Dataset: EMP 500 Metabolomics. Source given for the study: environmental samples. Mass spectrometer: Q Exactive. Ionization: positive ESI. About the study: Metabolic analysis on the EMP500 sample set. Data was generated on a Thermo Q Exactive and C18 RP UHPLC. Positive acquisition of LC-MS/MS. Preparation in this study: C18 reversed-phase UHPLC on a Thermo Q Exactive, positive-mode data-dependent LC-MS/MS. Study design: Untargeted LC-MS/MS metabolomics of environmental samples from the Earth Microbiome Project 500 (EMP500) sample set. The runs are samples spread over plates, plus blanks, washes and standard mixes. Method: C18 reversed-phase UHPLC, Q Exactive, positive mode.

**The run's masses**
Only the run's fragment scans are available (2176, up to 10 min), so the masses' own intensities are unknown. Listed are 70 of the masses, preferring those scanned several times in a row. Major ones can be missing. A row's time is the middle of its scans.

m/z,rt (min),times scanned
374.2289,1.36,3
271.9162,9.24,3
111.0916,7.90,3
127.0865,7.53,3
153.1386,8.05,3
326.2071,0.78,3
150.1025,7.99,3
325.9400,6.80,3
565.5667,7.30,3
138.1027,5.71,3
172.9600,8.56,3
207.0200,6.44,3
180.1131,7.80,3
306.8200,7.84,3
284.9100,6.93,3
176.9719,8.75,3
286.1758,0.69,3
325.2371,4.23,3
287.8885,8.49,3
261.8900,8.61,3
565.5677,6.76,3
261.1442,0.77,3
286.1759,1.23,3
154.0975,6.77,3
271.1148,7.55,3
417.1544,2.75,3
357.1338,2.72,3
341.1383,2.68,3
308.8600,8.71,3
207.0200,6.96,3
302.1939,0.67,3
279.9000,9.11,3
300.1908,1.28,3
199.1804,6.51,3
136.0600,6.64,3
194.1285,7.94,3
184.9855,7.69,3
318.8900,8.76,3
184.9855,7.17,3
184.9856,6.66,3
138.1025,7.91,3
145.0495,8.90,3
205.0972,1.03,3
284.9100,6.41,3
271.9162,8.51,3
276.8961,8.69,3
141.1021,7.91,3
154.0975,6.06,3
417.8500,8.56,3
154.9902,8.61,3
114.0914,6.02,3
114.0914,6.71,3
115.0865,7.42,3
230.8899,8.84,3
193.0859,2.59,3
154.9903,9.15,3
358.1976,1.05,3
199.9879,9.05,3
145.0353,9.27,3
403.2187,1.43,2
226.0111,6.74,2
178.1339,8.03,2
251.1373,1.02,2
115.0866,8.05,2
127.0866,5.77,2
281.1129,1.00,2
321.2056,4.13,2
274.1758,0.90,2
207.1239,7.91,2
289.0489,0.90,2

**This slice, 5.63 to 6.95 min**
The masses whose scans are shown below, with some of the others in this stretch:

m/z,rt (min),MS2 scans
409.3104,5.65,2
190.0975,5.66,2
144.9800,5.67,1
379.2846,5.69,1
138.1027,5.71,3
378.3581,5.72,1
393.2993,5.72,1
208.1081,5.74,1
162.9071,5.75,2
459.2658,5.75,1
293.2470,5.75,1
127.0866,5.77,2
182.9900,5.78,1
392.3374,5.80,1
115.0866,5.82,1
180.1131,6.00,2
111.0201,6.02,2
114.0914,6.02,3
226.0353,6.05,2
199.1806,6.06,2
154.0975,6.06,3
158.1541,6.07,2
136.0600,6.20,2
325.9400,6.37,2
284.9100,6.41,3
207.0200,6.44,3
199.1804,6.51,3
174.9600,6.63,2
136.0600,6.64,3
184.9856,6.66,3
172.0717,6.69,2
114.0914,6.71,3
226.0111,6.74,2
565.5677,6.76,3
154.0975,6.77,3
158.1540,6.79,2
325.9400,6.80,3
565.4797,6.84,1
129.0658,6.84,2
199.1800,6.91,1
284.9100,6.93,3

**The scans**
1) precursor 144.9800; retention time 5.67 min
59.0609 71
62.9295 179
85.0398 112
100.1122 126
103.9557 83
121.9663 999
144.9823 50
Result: Likely inorganic or metal-containing ion. A better scan would help confirm this. (p = 0.78)

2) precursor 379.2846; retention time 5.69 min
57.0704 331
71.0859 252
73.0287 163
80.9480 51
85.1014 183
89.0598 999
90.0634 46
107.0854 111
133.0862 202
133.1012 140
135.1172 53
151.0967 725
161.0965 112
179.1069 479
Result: C23H39O4+; most likely C23H38O4 as [M+H]+. No structure assigned. A better scan would help confirm this. (p = 0.77).
Fragment ions: 57.0704 C4H9+; 71.0859 C5H11+; 73.0287 C3H5O2+; 85.1014 C6H13+; 107.0854 C8H11+; 133.1012 C10H13+; 135.1172 C10H15+; 151.0967 C6H15O4+; 161.0965 C11H13O+; 179.1069 C11H15O2+

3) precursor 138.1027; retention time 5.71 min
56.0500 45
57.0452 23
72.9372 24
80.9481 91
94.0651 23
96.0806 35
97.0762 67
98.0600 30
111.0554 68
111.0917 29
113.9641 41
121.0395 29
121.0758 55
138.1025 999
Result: Ion formula probably C7H12N3+.

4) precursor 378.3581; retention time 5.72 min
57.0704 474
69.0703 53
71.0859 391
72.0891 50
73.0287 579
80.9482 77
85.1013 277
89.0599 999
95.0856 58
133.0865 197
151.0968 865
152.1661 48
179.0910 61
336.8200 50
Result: [M+NH4]+ of C21H44O4; a weak lead is 2-[2-(2-pentadecoxyethoxy)ethoxy]ethanol, CCCCCCCCCCCCCCCOCCOCCOCCO or something close to it. (p = 0.70).
Fragment ions: 57.0704 C4H9+; 69.0703 C5H9+; 71.0859 C5H11+; 73.0287 C3H5O2+; 85.1013 C6H13+; 95.0856 C7H11+; 151.0968 C6H15O4+

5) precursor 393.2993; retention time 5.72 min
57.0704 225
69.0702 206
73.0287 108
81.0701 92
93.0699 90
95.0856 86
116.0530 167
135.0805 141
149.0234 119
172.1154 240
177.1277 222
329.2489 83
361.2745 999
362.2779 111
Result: Composition C24H41O4+; not identified further. A better scan would help confirm this. (p = 0.93).
Fragment ions: 57.0704 C4H9+; 69.0702 C5H9+; 73.0287 C3H5O2+; 81.0701 C6H9+; 93.0699 C7H9+; 95.0856 C7H11+; 135.0805 C9H11O+; 149.0234 C8H5O3+; 177.1277 C12H17O+; 329.2489 C22H33O2+; 361.2745 C23H37O3+

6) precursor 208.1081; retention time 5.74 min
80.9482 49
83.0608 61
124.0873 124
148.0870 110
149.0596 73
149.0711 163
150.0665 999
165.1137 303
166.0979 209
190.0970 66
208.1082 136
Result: C10H14N3O2+; most likely C10H13N3O2 as [M+H]+. No structure assigned. (p = 0.73).
Fragment ions: 83.0608 C4H7N2+; 124.0873 C6H10N3+; 148.0870 C8H10N3+; 149.0596 C9H9O2+; 149.0711 C8H9N2O+; 150.0665 C7H8N3O+; 166.0979 C8H12N3O+; 190.0970 C10H12N3O+; 208.1082 C10H14N3O2+ (precursor)

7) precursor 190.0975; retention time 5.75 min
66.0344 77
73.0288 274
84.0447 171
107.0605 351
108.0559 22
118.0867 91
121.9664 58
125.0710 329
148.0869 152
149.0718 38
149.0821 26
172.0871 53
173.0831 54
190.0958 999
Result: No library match. No confident formula. Mass differences fit H2O to 172.0871, C2H2O to 148.0869. Low-mass fragments fit 148.0869 C8H10N3+, 107.0605 C6H7N2+, 84.0447 C4H6NO+, 66.0344 C4H4N+. Often a marker: 84.0447 (glutamate or glutamine fragment); isomers are possible.

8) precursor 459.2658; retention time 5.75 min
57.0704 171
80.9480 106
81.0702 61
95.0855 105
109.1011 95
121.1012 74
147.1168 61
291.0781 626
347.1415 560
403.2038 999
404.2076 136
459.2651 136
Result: Ion formula probably C27H40O4P+. (p = 0.54).
Fragment ions: 57.0704 C4H9+; 81.0702 C6H9+; 95.0855 C7H11+; 109.1011 C8H13+; 121.1012 C9H13+; 147.1168 C11H15+; 291.0781 C15H16O4P+; 347.1415 C19H24O4P+; 403.2038 C23H32O4P+; 459.2651 C27H40O4P+ (precursor)

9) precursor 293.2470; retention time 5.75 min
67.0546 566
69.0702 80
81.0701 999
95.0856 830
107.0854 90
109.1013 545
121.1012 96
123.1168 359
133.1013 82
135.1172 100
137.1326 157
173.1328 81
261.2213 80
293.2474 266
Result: Tentatively the lipid FA 18:3 methyl ester (C19H32O2, [M+H]+). (p = 0.59).
Fragment ions: 67.0546 C5H7+; 69.0702 C5H9+; 81.0701 C6H9+; 95.0856 C7H11+; 107.0854 C8H11+; 109.1013 C8H13+; 121.1012 C9H13+; 123.1168 C9H15+; 133.1013 C10H13+; 135.1172 C10H15+; 137.1326 C10H17+; 261.2213 C18H29O+; 293.2474 C19H33O2+ (precursor)

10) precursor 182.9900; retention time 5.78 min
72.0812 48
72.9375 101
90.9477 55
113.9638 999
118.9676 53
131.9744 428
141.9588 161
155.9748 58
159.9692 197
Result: Likely inorganic or metal-containing ion. A better scan would help confirm this. (p = 0.78)

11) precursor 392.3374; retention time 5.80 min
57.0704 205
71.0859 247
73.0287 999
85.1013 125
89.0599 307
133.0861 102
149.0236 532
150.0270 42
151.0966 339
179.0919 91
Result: C21H46NO5+; most likely C21H42O5 as [M+NH4]+. No structure assigned. (p = 0.78).
Fragment ions: 57.0704 C4H9+; 71.0859 C5H11+; 73.0287 C3H5O2+; 85.1013 C6H13+; 151.0966 C6H15O4+; 179.0919 C7H15O5+
Ranked candidates for C21H42O5 [M+NH4]+: CCCCCCCCCCCCCCOCCOCCOCCOC=O (in silico) (19%); something else (81%)

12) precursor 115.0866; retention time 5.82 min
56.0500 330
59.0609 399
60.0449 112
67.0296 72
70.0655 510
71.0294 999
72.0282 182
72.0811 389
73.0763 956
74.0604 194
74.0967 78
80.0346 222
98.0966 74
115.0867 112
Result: C5H11N2O+; most likely C5H10N2O as [M+H]+. No structure assigned. (p = 0.88).
Fragment ions: 56.0500 C3H6N+; 59.0609 C2H7N2+; 60.0449 C2H6NO+; 67.0296 C3H3N2+; 70.0655 C4H8N+; 72.0811 C4H10N+; 73.0763 C3H9N2+; 74.0604 C3H8NO+; 115.0867 C5H11N2O+ (precursor)
Ranked candidates for C5H10N2O [M+H]+: N-(1-aminopropylidene)acetamide, CCC(N)=NC(C)=O (6%); N-ethanimidoyl-N-methylacetamide, CC(=N)N(C)C(C)=O (5%); something else (89%)

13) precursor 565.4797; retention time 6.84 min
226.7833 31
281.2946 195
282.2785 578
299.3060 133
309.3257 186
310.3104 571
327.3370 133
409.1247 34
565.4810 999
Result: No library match. Formula candidates: C30H65N2O7+, score 0.14.

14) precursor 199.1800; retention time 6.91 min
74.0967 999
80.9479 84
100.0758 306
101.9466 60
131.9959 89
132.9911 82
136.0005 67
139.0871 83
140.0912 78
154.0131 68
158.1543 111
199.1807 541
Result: C11H23N2O+; most likely C11H22N2O as [M+H]+. No structure assigned. A better scan would help confirm this. (p = 0.92).
Fragment ions: 74.0967 C4H12N+; 100.0758 C5H10NO+; 158.1543 C9H20NO+; 199.1807 C11H23N2O+ (precursor)
Ranked candidates for C11H22N2O [M+H]+: 3-cyclohexyl-1,1-diethylurea, CCN(CC)C(=O)NC1CCCCC1 (31%); something else (69%)

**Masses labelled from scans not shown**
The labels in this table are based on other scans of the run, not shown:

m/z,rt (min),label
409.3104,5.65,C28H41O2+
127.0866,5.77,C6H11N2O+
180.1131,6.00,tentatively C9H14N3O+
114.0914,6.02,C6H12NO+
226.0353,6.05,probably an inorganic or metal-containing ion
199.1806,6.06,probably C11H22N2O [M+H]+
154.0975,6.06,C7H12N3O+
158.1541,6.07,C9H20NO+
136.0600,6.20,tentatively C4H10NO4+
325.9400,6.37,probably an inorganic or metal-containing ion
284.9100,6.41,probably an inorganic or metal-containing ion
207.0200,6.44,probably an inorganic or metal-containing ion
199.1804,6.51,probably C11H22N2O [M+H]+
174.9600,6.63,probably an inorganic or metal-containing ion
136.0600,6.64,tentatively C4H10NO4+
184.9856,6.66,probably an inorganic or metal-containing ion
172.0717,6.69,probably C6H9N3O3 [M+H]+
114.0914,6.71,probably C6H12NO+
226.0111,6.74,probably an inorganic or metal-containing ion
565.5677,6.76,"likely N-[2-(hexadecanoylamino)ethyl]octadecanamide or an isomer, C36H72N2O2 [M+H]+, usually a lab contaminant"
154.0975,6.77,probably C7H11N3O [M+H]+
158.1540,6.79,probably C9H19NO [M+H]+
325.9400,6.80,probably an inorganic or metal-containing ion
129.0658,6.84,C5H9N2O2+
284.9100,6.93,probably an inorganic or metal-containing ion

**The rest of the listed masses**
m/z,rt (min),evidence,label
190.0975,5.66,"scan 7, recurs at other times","unknown (perhaps background, or a peak's tail)"
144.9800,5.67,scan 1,probably an inorganic or metal-containing ion
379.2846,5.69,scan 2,probably C23H38O4 [M+H]+
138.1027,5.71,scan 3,tentatively C7H12N3+
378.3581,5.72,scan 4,"tentatively 2-[2-(2-pentadecoxyethoxy)ethoxy]ethanol or an isomer, C21H44O4 [M+NH4]+, usually a lab contaminant"
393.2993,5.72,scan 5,probably C24H41O4+
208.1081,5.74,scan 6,probably C10H13N3O2 [M+H]+
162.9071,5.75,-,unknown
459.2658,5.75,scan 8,tentatively C27H40O4P+
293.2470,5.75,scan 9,"tentatively FA 18:3 methyl ester, C19H32O2 [M+H]+"
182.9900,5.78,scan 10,probably an inorganic or metal-containing ion
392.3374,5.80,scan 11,probably C21H42O5 [M+NH4]+
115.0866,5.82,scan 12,probably C5H10N2O [M+H]+
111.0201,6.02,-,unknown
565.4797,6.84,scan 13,unknown
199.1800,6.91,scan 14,probably C11H22N2O [M+H]+